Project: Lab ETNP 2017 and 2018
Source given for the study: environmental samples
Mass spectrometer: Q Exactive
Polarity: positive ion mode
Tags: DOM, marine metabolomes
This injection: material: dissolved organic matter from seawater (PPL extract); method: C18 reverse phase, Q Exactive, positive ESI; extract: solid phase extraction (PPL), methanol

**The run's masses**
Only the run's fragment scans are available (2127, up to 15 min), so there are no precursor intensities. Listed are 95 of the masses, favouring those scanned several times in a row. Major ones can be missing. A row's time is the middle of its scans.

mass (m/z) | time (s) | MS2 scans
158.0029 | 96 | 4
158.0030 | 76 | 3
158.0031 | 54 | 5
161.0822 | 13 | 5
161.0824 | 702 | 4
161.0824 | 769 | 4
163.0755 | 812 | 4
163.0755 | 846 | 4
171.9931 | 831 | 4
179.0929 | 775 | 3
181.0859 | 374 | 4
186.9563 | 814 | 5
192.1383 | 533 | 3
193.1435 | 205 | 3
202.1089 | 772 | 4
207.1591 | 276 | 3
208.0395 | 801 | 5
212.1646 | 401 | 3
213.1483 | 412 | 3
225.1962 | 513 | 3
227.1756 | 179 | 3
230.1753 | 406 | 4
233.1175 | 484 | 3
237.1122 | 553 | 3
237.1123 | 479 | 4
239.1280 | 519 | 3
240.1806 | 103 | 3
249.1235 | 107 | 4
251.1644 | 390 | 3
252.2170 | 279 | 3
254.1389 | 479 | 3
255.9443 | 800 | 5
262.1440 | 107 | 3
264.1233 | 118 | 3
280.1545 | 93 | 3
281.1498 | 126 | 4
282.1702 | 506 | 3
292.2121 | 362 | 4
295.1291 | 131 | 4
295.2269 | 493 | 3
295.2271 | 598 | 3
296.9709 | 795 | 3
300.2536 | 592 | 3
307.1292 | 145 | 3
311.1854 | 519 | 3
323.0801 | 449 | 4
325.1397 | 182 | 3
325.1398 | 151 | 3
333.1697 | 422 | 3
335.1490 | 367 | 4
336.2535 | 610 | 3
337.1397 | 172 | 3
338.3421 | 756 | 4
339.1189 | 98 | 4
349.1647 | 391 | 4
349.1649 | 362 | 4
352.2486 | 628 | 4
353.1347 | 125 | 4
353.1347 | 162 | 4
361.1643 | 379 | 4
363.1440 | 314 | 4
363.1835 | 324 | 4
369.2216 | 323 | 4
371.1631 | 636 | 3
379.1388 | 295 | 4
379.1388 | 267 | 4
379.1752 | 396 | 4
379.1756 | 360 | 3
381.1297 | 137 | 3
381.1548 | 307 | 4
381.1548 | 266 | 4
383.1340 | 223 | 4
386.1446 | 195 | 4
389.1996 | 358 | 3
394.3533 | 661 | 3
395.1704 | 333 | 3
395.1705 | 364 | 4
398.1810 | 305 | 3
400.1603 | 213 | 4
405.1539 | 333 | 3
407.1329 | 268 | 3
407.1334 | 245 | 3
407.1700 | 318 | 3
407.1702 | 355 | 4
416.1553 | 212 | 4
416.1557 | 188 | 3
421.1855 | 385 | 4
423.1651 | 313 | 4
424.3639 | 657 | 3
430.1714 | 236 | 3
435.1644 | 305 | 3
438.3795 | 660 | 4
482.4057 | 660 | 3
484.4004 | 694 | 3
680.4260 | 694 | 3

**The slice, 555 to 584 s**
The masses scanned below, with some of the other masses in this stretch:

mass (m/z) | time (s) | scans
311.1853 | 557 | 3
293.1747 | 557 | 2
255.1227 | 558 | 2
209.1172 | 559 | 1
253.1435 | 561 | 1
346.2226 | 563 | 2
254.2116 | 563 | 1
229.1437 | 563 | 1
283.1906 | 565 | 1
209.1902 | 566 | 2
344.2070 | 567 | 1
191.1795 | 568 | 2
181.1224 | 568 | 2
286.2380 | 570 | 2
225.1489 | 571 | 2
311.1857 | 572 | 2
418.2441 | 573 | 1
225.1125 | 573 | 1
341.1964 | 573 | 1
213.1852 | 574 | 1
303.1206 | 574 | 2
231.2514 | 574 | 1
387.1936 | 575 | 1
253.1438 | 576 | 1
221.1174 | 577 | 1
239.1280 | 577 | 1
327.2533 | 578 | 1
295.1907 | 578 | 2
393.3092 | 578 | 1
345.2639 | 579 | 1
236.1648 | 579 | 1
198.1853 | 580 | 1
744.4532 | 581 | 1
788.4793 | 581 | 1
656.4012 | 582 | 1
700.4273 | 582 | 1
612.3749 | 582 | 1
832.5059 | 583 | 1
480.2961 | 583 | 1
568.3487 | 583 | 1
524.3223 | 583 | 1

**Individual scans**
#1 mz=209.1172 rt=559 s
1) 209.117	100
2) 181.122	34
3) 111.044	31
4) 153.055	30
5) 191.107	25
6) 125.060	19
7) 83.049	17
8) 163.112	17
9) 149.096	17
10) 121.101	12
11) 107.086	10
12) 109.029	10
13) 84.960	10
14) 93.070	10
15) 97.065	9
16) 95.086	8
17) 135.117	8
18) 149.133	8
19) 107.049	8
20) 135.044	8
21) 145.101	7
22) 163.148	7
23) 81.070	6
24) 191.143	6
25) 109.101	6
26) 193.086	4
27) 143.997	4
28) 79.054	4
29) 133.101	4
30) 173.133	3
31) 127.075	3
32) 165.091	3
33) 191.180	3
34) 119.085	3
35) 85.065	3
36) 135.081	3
Ion formula C12H17O3+; adduct and structure open.
Fragment ions: 79.054 = C6H7+ (loss of C6H10O3) | 81.070 = C6H9+ (loss of C6H8O3) | 83.049 = C5H7O+ (loss of C7H10O2) | 85.065 = C5H9O+ (loss of C7H8O2) | 93.070 = C7H9+ (loss of C5H8O3) | 95.086 = C7H11+ (loss of C5H6O3) | 97.065 = C6H9O+ (loss of C6H8O2) | 107.049 = C7H7O+ (loss of C5H10O2) | 107.086 = C8H11+ (loss of C4H6O3) | 109.029 = C6H5O2+ (loss of C6H12O) | 109.101 = C8H13+ (loss of C4H4O3) | 111.044 = C6H7O2+ (loss of C6H10O) | 119.085 = C9H11+ (loss of C3H6O3) | 121.101 = C9H13+ (loss of C3H4O3) | 125.060 = C7H9O2+ (loss of C5H8O) | 127.075 = C7H11O2+ (loss of C5H6O) | 133.101 = C10H13+ (loss of C2H4O3) | 135.044 = C8H7O2+ (loss of C4H10O) | 135.081 = C9H11O+ (loss of C3H6O2) | 135.117 = C10H15+ (loss of C2H2O3) | 145.101 = C11H13+ (loss of CH2O2 + H2O) | 149.096 = C10H13O+ (loss of C2H4O2) | 153.055 = C8H9O3+ (loss of C4H8) | 163.112 = C11H15O+ (loss of CH2O2) | 165.091 = C10H13O2+ (loss of C2H4O) | 181.122 = C11H17O2+ (loss of CO) | 191.107 = C12H15O2+ (loss of H2O) | 193.086 = C11H13O3+ (loss of CH4) | 209.117 = precursor

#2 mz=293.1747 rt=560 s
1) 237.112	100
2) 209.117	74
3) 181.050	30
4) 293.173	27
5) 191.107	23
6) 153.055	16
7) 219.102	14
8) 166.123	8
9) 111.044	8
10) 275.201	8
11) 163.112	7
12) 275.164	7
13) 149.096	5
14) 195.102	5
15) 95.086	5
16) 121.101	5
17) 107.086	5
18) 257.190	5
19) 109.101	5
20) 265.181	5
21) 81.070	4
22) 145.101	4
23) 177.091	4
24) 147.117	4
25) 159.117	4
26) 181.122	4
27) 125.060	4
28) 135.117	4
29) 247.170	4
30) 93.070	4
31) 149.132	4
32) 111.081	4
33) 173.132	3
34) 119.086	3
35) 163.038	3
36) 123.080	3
Likely formula C17H24O4 ([M+H]+, ion C17H25O4+).
Fragment ions: 81.070 = C6H9+ | 95.086 = C7H11+ (loss of C10H14O4) | 107.086 = C8H11+ (loss of C9H14O4) | 109.101 = C8H13+ (loss of C9H12O4) | 111.044 = C6H7O2+ (loss of C11H18O2) | 121.101 = C9H13+ (loss of C8H12O4) | 145.101 = C11H13+ (loss of C6H12O4) | 147.117 = C11H15+ (loss of C6H10O4) | 149.096 = C10H13O+ (loss of C7H12O3) | 153.055 = C8H9O3+ (loss of C9H16O) | 159.117 = C12H15+ (loss of C5H10O4) | 163.112 = C11H15O+ (loss of C6H10O3) | 177.091 = C11H13O2+ (loss of C6H12O2) | 181.050 = C9H9O4+ (loss of C8H16) | 191.107 = C12H15O2+ (loss of C5H10O2) | 195.102 = C11H15O3+ (loss of C6H10O) | 209.117 = C12H17O3+ (loss of C5H8O) | 219.102 = C13H15O3+ (loss of C4H10O) | 237.112 = C13H17O4+ (loss of C4H8) | 265.181 = C16H25O3+ (loss of CO) | 275.164 = C17H23O3+ (loss of H2O) | 293.173 = precursor

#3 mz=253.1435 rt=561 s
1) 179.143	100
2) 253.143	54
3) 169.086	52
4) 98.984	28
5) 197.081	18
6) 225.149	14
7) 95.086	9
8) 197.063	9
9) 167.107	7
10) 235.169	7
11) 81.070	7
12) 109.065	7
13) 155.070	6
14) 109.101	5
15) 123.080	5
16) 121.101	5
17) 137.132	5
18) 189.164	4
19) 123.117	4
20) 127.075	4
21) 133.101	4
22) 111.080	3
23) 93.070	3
Likely formula C14H20O4 ([M+H]+, ion C14H21O4+).
Fragment ions: 81.070 = C6H9+ (loss of C8H12O4) | 95.086 = C7H11+ (loss of C7H10O4) | 109.065 = C7H9O+ (loss of C7H12O3) | 109.101 = C8H13+ (loss of C6H8O4) | 121.101 = C9H13+ (loss of C5H8O4) | 123.080 = C8H11O+ (loss of C6H10O3) | 123.117 = C9H15+ (loss of C5H6O4) | 127.075 = C7H11O2+ (loss of C7H10O2) | 137.132 = C10H17+ (loss of C4H4O4) | 155.070 = C8H11O3+ (loss of C6H10O) | 167.107 = C10H15O2+ (loss of C4H6O2) | 169.086 = C9H13O3+ (loss of C5H8O) | 179.143 = C12H19O+ (loss of C2H2O3) | 197.081 = C10H13O4+ (loss of C4H8) | 225.149 = C13H21O3+ (loss of CO) | 253.143 = precursor

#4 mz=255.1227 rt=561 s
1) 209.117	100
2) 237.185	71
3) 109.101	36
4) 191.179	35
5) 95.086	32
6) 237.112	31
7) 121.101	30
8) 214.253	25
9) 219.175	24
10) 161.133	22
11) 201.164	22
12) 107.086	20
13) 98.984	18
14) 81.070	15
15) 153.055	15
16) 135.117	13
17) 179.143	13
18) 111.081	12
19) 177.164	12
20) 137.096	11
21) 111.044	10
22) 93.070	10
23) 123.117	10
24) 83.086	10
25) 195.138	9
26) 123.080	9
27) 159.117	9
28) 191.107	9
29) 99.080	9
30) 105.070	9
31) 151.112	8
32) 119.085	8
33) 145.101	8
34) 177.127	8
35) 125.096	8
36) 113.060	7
Likely formula C13H18O5 ([M+H]+, ion C13H19O5+).
Fragment ions: 81.070 = C6H9+ (loss of C7H10O5) | 83.086 = C6H11+ (loss of C7H8O5) | 93.070 = C7H9+ (loss of C6H10O5) | 95.086 = C7H11+ (loss of C6H8O5) | 99.080 = C6H11O+ (loss of C7H8O4) | 105.070 = C8H9+ (loss of C5H10O5) | 107.086 = C8H11+ (loss of C5H8O5) | 109.101 = C8H13+ (loss of C5H6O5) | 111.044 = C6H7O2+ (loss of C7H12O3) | 111.081 = C7H11O+ (loss of C6H8O4) | 113.060 = C6H9O2+ (loss of C7H10O3) | 119.085 = C9H11+ (loss of C4H8O5) | 121.101 = C9H13+ (loss of C4H6O5) | 123.080 = C8H11O+ (loss of C5H8O4) | 123.117 = C9H15+ (loss of C4H4O5) | 125.096 = C8H13O+ (loss of C5H6O4) | 135.117 = C10H15+ (loss of C3H4O5) | 137.096 = C9H13O+ (loss of C4H6O4) | 145.101 = C11H13+ (loss of C2H6O5) | 151.112 = C10H15O+ (loss of C3H4O4) | 153.055 = C8H9O3+ (loss of C5H10O2) | 159.117 = C12H15+ (loss of CH4O5) | 177.127 = C12H17O+ (loss of CH2O4) | 191.107 = C12H15O2+ (loss of CH2O2 + H2O) | 209.117 = C12H17O3+ (loss of CH2O2) | 237.112 = C13H17O4+ (loss of H2O)

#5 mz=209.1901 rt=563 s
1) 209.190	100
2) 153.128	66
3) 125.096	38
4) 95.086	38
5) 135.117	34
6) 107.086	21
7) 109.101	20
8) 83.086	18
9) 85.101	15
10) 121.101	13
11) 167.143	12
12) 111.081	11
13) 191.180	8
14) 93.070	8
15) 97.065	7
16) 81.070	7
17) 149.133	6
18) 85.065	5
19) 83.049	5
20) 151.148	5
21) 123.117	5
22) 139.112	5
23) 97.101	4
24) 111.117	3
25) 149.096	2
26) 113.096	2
Ion formula C14H25O+; adduct and structure open.
Fragment ions: 81.070 = C6H9+ (loss of C8H16O) | 83.049 = C5H7O+ (loss of C9H18) | 83.086 = C6H11+ (loss of C8H14O) | 85.065 = C5H9O+ (loss of C9H16) | 85.101 = C6H13+ (loss of C8H12O) | 93.070 = C7H9+ (loss of C7H16O) | 95.086 = C7H11+ (loss of C7H14O) | 97.065 = C6H9O+ (loss of C8H16) | 97.101 = C7H13+ (loss of C7H12O) | 107.086 = C8H11+ (loss of C6H14O) | 109.101 = C8H13+ (loss of C6H12O) | 111.081 = C7H11O+ (loss of C7H14) | 111.117 = C8H15+ (loss of C6H10O) | 121.101 = C9H13+ (loss of C5H12O) | 123.117 = C9H15+ (loss of C5H10O) | 125.096 = C8H13O+ (loss of C6H12) | 135.117 = C10H15+ (loss of C4H10O) | 139.112 = C9H15O+ (loss of C5H10) | 149.133 = C11H17+ (loss of C3H8O) | 151.148 = C11H19+ (loss of C3H6O) | 153.128 = C10H17O+ (loss of C4H8) | 167.143 = C11H19O+ (loss of C3H6) | 191.180 = C14H23+ (loss of H2O) | 209.190 = precursor

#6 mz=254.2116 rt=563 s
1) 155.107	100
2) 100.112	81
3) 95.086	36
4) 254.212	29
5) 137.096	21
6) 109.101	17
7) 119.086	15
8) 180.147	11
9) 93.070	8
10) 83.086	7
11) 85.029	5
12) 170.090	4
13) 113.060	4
Ion formula C15H28NO2+; adduct and structure open.
Fragment ions: 83.086 = C6H11+ (loss of C9H17NO2) | 85.029 = C4H5O2+ (loss of C11H23N) | 93.070 = C7H9+ (loss of C8H19NO2) | 95.086 = C7H11+ (loss of C8H17NO2) | 100.112 = C6H14N+ (loss of C9H14O2) | 109.101 = C8H13+ (loss of C7H15NO2) | 119.086 = C9H11+ | 137.096 = C9H13O+ (loss of C6H15NO) | 155.107 = C9H15O2+ (loss of C6H13N) | 254.212 = precursor

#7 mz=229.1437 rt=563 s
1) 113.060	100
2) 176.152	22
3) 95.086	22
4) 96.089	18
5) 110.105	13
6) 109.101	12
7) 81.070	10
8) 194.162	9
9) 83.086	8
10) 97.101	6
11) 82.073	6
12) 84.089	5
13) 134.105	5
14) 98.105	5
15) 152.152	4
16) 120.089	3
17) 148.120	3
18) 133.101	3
Likely formula C12H20O4 ([M+H]+, ion C12H21O4+).
Fragment ions: 81.070 = C6H9+ (loss of C6H12O4) | 83.086 = C6H11+ (loss of C6H10O4) | 95.086 = C7H11+ (loss of C5H10O4) | 97.101 = C7H13+ (loss of C5H8O4) | 109.101 = C8H13+ (loss of C4H8O4) | 113.060 = C6H9O2+ (loss of C6H12O2)

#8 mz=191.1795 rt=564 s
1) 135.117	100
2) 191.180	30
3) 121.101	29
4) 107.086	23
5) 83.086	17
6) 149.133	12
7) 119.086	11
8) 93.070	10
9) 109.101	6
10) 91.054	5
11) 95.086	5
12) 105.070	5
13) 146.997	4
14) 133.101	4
Ion formula C14H23+; adduct and structure open.
Fragment ions: 83.086 = C6H11+ (loss of C8H12) | 91.054 = C7H7+ (loss of C7H16) | 93.070 = C7H9+ (loss of C7H14) | 95.086 = C7H11+ (loss of C7H12) | 105.070 = C8H9+ (loss of C6H14) | 107.086 = C8H11+ (loss of C6H12) | 109.101 = C8H13+ (loss of C6H10) | 119.086 = C9H11+ (loss of C5H12) | 121.101 = C9H13+ (loss of C5H10) | 135.117 = C10H15+ (loss of C4H8) | 149.133 = C11H17+ (loss of C3H6) | 191.180 = precursor

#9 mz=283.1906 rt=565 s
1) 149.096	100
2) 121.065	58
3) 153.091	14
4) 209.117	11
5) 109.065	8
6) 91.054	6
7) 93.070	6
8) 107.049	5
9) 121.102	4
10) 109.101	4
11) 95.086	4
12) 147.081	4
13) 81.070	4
Likely formula C16H26O4 ([M+H]+, ion C16H27O4+).
Fragment ions: 91.054 = C7H7+ (loss of C9H20O4) | 93.070 = C7H9+ (loss of C9H18O4) | 95.086 = C7H11+ (loss of C9H16O4) | 107.049 = C7H7O+ (loss of C9H20O3) | 109.065 = C7H9O+ (loss of C9H18O3) | 109.101 = C8H13+ (loss of C8H14O4) | 121.065 = C8H9O+ (loss of C8H18O3) | 121.102 = C9H13+ (loss of C7H14O4) | 149.096 = C10H13O+ (loss of C6H14O3) | 153.091 = C9H13O2+ (loss of C7H14O2) | 209.117 = C12H17O3+ (loss of C4H10O)

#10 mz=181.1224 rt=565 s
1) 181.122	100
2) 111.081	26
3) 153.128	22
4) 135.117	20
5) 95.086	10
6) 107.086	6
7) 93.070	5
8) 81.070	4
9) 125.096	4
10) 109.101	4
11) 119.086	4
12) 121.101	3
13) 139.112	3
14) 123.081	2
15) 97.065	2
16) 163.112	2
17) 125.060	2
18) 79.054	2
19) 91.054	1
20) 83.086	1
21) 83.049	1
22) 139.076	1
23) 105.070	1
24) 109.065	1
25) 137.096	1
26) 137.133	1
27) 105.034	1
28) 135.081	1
Ion formula C11H17O2+; adduct and structure open.
Fragment ions: 79.054 = C6H7+ (loss of C5H10O2) | 81.070 = C6H9+ (loss of C5H8O2) | 83.049 = C5H7O+ (loss of C6H10O) | 83.086 = C6H11+ (loss of C5H6O2) | 91.054 = C7H7+ (loss of C4H10O2) | 93.070 = C7H9+ (loss of C4H8O2) | 95.086 = C7H11+ (loss of C4H6O2) | 97.065 = C6H9O+ (loss of C5H8O) | 105.070 = C8H9+ (loss of C3H8O2) | 107.086 = C8H11+ (loss of C3H6O2) | 109.065 = C7H9O+ (loss of C4H8O) | 109.101 = C8H13+ (loss of C3H4O2) | 111.081 = C7H11O+ (loss of C4H6O) | 119.086 = C9H11+ (loss of C2H6O2) | 121.101 = C9H13+ (loss of C2H4O2) | 123.081 = C8H11O+ (loss of C3H6O) | 125.060 = C7H9O2+ (loss of C4H8) | 125.096 = C8H13O+ (loss of C3H4O) | 135.117 = C10H15+ (loss of CH2O2) | 137.096 = C9H13O+ (loss of C2H4O) | 137.133 = C10H17+ (loss of CO2) | 139.076 = C8H11O2+ (loss of C3H6) | 139.112 = C9H15O+ (loss of C2H2O) | 153.128 = C10H17O+ (loss of CO) | 163.112 = C11H15O+ (loss of H2O) | 181.122 = precursor

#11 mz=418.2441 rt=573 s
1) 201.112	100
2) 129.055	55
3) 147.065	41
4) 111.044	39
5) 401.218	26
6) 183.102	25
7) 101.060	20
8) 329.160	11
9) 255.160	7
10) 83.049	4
Formula C20H32O8, ion [M+NH4]+. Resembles (AA-BD)2 cylic (O=C1CCCCC(=O)OCCCCOC(=O)CCCCC(=O)OCCCCO1) but not peak for peak; possibly an isomer.
Fragment ions: 83.049 = C5H7O+ | 101.060 = C5H9O2+ | 111.044 = C6H7O2+ | 129.055 = C6H9O3+ | 147.065 = C6H11O4+ | 183.102 = C10H15O3+ | 201.112 = C10H17O4+ | 255.160 = C14H23O4+ (loss of C6H13NO4) | 401.218 = C20H33O8+ (loss of NH3)

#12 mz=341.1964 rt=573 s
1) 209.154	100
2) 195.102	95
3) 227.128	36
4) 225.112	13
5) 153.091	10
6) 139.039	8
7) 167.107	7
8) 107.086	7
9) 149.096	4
Ion formula C18H29O6+; adduct and structure open.
Fragment ions: 107.086 = C8H11+ | 139.039 = C7H7O3+ | 153.091 = C9H13O2+ (loss of C9H16O4) | 167.107 = C10H15O2+ (loss of C8H14O4) | 195.102 = C11H15O3+ (loss of C7H14O3) | 209.154 = C13H21O2+ (loss of C5H8O4) | 225.112 = C12H17O4+ (loss of C6H12O2) | 227.128 = C12H19O4+ (loss of C6H10O2)

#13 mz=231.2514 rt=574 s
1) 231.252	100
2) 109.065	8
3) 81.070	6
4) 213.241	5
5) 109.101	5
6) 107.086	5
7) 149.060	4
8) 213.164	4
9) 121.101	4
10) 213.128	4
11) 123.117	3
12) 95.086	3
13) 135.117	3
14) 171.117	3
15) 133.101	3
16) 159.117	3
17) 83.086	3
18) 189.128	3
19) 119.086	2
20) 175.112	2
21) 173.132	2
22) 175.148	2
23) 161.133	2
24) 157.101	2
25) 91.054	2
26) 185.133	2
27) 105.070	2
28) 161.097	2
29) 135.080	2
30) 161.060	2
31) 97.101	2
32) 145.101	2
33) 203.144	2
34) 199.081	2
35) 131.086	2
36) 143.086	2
Mass differences fit H2O to 213.241. Formula: undetermined. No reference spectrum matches.

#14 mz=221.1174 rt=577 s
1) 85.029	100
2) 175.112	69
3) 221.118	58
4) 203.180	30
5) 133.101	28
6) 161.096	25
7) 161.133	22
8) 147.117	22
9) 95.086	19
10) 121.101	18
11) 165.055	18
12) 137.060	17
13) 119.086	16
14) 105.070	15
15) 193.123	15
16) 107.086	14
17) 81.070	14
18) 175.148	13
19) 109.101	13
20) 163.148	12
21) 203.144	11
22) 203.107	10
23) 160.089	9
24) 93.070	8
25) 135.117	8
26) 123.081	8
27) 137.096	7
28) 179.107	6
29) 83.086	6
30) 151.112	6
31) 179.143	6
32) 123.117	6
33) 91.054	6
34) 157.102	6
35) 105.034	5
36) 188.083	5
Ion formula C13H17O3+; adduct and structure open.
Fragment ions: 81.070 = C6H9+ (loss of C7H8O3) | 83.086 = C6H11+ (loss of C7H6O3) | 85.029 = C4H5O2+ (loss of C9H12O) | 91.054 = C7H7+ (loss of C6H10O3) | 93.070 = C7H9+ (loss of C6H8O3) | 95.086 = C7H11+ (loss of C6H6O3) | 105.034 = C7H5O+ (loss of C6H12O2) | 105.070 = C8H9+ (loss of C5H8O3) | 107.086 = C8H11+ (loss of C5H6O3) | 109.101 = C8H13+ (loss of C5H4O3) | 119.086 = C9H11+ (loss of C4H6O3) | 121.101 = C9H13+ (loss of C4H4O3) | 123.081 = C8H11O+ (loss of C5H6O2) | 123.117 = C9H15+ (loss of C4H2O3) | 133.101 = C10H13+ (loss of C3H4O3) | 135.117 = C10H15+ (loss of C3H2O3) | 137.060 = C8H9O2+ (loss of C5H8O) | 137.096 = C9H13O+ (loss of C4H4O2) | 147.117 = C11H15+ (loss of C2H2O3) | 151.112 = C10H15O+ (loss of C3H2O2) | 157.102 = C12H13+ (loss of CH2O2 + H2O) | 161.096 = C11H13O+ (loss of C2H4O2) | 165.055 = C9H9O3+ (loss of C4H8) | 175.112 = C12H15O+ (loss of CH2O2) | 179.107 = C11H15O2+ (loss of C2H2O) | 193.123 = C12H17O2+ (loss of CO) | 203.107 = C13H15O2+ (loss of H2O) | 221.118 = precursor

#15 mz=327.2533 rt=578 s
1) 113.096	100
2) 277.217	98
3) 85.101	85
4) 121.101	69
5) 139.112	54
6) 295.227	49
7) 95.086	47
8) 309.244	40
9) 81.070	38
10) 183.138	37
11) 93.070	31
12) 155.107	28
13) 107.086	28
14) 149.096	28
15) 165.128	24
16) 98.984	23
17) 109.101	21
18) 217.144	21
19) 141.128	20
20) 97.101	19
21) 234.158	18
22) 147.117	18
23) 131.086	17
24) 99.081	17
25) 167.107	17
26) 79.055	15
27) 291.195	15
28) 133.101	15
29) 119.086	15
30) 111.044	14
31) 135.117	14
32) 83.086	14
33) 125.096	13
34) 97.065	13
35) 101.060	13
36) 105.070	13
Likely formula C19H34O4 ([M+H]+, ion C19H35O4+). Likely class: Fatty Acyls.
Fragment ions: 79.055 = C6H7+ | 81.070 = C6H9+ | 83.086 = C6H11+ | 85.101 = C6H13+ | 93.070 = C7H9+ | 95.086 = C7H11+ | 97.065 = C6H9O+ | 97.101 = C7H13+ | 99.081 = C6H11O+ | 101.060 = C5H9O2+ | 105.070 = C8H9+ | 107.086 = C8H11+ | 109.101 = C8H13+ | 111.044 = C6H7O2+ | 113.096 = C7H13O+ | 119.086 = C9H11+ | 121.101 = C9H13+ | 125.096 = C8H13O+ | 131.086 = C10H11+ | 133.101 = C10H13+ | 135.117 = C10H15+ (loss of C9H20O4) | 139.112 = C9H15O+ (loss of C10H20O3) | 141.128 = C9H17O+ (loss of C10H18O3) | 147.117 = C11H15+ | 149.096 = C10H13O+ | 155.107 = C9H15O2+ (loss of C10H20O2) | 165.128 = C11H17O+ (loss of C8H18O3) | 167.107 = C10H15O2+ (loss of C9H20O2) | 183.138 = C11H19O2+ (loss of C8H16O2) | 217.144 = C11H21O4+ (loss of C8H14) | 277.217 = C18H29O2+ | 295.227 = C18H31O3+ (loss of CH4O)

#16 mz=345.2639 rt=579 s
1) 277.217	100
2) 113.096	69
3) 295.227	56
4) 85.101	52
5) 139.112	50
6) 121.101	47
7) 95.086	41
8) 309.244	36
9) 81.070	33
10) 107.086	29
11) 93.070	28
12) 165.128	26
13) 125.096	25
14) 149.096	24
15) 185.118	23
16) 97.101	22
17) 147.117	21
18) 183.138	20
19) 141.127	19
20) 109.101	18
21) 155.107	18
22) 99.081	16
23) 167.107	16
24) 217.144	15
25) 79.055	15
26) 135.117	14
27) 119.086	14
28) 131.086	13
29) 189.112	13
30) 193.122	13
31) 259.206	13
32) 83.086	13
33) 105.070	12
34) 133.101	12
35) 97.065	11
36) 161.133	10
Tentatively the lipid FA 18:1;O3 methyl ester (C19H36O5, [M+H]+).
Fragment ions: 79.055 = C6H7+ | 81.070 = C6H9+ | 83.086 = C6H11+ | 85.101 = C6H13+ | 93.070 = C7H9+ | 95.086 = C7H11+ | 97.065 = C6H9O+ | 97.101 = C7H13+ | 99.081 = C6H11O+ | 105.070 = C8H9+ | 107.086 = C8H11+ | 109.101 = C8H13+ | 113.096 = C7H13O+ | 119.086 = C9H11+ | 121.101 = C9H13+ | 125.096 = C8H13O+ | 131.086 = C10H11+ | 133.101 = C10H13+ | 135.117 = C10H15+ | 139.112 = C9H15O+ | 141.127 = C9H17O+ | 147.117 = C11H15+ | 149.096 = C10H13O+ | 155.107 = C9H15O2+ (loss of C10H22O3) | 161.133 = C12H17+ | 165.128 = C11H17O+ | 167.107 = C10H15O2+ | 183.138 = C11H19O2+ (loss of C8H18O3) | 185.118 = C10H17O3+ (loss of C9H20O2) | 189.112 = C9H17O4+ (loss of C10H20O) | 217.144 = C11H21O4+ (loss of C8H16O) | 259.206 = C18H27O+ | 277.217 = C18H29O2+ | 295.227 = C18H31O3+ | 309.244 = C19H33O3+ (loss of 2 H2O)

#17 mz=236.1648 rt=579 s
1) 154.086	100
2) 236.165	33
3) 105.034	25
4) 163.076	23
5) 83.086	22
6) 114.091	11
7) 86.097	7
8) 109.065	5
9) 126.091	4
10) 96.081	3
Ion formula C14H22NO2+; adduct and structure open.
Fragment ions: 83.086 = C6H11+ (loss of C8H11NO2) | 86.097 = C5H12N+ (loss of C9H10O2) | 105.034 = C7H5O+ (loss of C7H17NO) | 109.065 = C7H9O+ (loss of C7H13NO) | 114.091 = C6H12NO+ (loss of C8H10O) | 154.086 = C8H12NO2+ (loss of C6H10) | 163.076 = C10H11O2+ (loss of C4H11N) | 236.165 = precursor

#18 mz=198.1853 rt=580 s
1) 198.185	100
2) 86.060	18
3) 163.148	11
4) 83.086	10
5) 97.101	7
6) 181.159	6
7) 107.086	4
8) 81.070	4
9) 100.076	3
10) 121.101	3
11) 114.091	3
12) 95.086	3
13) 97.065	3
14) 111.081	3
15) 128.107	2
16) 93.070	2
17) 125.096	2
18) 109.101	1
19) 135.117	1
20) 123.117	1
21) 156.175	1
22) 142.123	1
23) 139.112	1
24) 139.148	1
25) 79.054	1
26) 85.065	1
Ion formula C12H24NO+; adduct and structure open.
Fragment ions: 81.070 = C6H9+ (loss of C6H15NO) | 83.086 = C6H11+ (loss of C6H13NO) | 86.060 = C4H8NO+ (loss of C8H16) | 93.070 = C7H9+ | 95.086 = C7H11+ (loss of C5H13NO) | 97.065 = C6H9O+ (loss of C6H15N) | 97.101 = C7H13+ (loss of C5H11NO) | 100.076 = C5H10NO+ (loss of C7H14) | 107.086 = C8H11+ | 109.101 = C8H13+ (loss of C4H11NO) | 111.081 = C7H11O+ (loss of C5H13N) | 114.091 = C6H12NO+ (loss of C6H12) | 121.101 = C9H13+ | 123.117 = C9H15+ (loss of C3H9NO) | 125.096 = C8H13O+ (loss of C4H11N) | 128.107 = C7H14NO+ (loss of C5H10) | 135.117 = C10H15+ | 139.112 = C9H15O+ (loss of C3H9N) | 139.148 = C10H19+ (loss of C2H5NO) | 142.123 = C8H16NO+ (loss of C4H8) | 156.175 = C10H22N+ (loss of C2H2O) | 163.148 = C12H19+ (loss of H2O + NH3) | 181.159 = C12H21O+ (loss of NH3) | 198.185 = precursor

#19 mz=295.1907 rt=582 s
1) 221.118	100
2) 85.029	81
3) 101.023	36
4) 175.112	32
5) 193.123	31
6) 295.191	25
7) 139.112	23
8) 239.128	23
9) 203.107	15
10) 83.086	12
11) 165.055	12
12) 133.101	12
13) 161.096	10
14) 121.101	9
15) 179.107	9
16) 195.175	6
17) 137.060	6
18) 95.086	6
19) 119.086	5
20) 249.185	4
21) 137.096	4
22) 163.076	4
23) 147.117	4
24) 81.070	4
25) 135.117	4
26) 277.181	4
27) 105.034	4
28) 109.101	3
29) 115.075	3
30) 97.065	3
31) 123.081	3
Likely formula C17H26O4 ([M+H]+, ion C17H27O4+).
Fragment ions: 81.070 = C6H9+ | 83.086 = C6H11+ | 85.029 = C4H5O2+ | 95.086 = C7H11+ | 101.023 = C4H5O3+ (loss of C13H22O) | 119.086 = C9H11+ (loss of C8H16O4) | 121.101 = C9H13+ (loss of C8H14O4) | 133.101 = C10H13+ (loss of C7H14O4) | 137.060 = C8H9O2+ (loss of C9H18O2) | 137.096 = C9H13O+ (loss of C8H14O3) | 139.112 = C9H15O+ (loss of C8H12O3) | 147.117 = C11H15+ (loss of C6H12O4) | 161.096 = C11H13O+ (loss of C6H14O3) | 163.076 = C10H11O2+ (loss of C7H16O2) | 165.055 = C9H9O3+ (loss of C8H18O) | 175.112 = C12H15O+ (loss of C5H12O3) | 179.107 = C11H15O2+ (loss of C6H12O2) | 193.123 = C12H17O2+ (loss of C5H10O2) | 195.175 = C13H23O+ (loss of C4H4O3) | 221.118 = C13H17O3+ (loss of C4H10O) | 239.128 = C13H19O4+ (loss of C4H8) | 249.185 = C16H25O2+ (loss of CH2O2) | 295.191 = precursor

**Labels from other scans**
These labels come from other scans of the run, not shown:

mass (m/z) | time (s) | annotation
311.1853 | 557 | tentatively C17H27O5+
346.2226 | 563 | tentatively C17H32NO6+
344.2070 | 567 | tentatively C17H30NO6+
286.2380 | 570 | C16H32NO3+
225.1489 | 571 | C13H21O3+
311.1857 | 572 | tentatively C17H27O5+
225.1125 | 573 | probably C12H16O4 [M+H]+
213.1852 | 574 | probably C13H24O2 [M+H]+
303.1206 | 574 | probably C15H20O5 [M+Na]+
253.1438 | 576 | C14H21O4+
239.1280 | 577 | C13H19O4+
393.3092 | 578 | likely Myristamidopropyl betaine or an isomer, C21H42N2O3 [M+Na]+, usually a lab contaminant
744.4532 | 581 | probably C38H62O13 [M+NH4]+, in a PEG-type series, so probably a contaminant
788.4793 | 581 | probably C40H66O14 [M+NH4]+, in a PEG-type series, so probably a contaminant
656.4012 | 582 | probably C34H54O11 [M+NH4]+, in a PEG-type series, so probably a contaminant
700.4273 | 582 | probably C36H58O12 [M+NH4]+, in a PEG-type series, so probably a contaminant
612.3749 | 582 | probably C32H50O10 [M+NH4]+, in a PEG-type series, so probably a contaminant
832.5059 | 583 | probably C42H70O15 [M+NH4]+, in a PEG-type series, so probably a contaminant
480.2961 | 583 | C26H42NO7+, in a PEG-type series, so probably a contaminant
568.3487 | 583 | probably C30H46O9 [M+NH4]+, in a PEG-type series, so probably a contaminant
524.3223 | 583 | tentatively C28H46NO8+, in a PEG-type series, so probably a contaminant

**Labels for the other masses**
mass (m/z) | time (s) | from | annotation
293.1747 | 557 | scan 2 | probably C17H24O4 [M+H]+
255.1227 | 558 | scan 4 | probably C13H18O5 [M+H]+
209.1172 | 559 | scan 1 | C12H17O3+
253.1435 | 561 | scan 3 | probably C14H20O4 [M+H]+
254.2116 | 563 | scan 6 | C15H28NO2+
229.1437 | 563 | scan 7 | probably C12H20O4 [M+H]+
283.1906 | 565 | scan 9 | probably C16H26O4 [M+H]+
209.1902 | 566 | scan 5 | C14H25O+
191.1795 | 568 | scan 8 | C14H23+
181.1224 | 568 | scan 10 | C11H17O2+
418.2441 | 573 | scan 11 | tentatively (AA-BD)2 cylic or an isomer, C20H32O8 [M+NH4]+, usually a lab contaminant
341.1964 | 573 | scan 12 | C18H29O6+
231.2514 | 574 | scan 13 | no label
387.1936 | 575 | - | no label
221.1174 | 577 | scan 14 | C13H17O3+
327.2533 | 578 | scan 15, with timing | probably [M+H-H2O]+ of the molecule that gives 345.2639 (tentatively FA 18:1;O3 methyl ester)
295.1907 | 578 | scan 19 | probably C17H26O4 [M+H]+
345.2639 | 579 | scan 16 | tentatively FA 18:1;O3 methyl ester, C19H36O5 [M+H]+
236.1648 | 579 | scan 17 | C14H22NO2+
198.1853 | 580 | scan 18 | C12H24NO+

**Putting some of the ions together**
- At 579 s, 2 masses probably come from one molecule, tentatively FA 18:1;O3 methyl ester (C19H36O5): 345.2639 [M+H]+ and 327.2533 [M+H-H2O]+.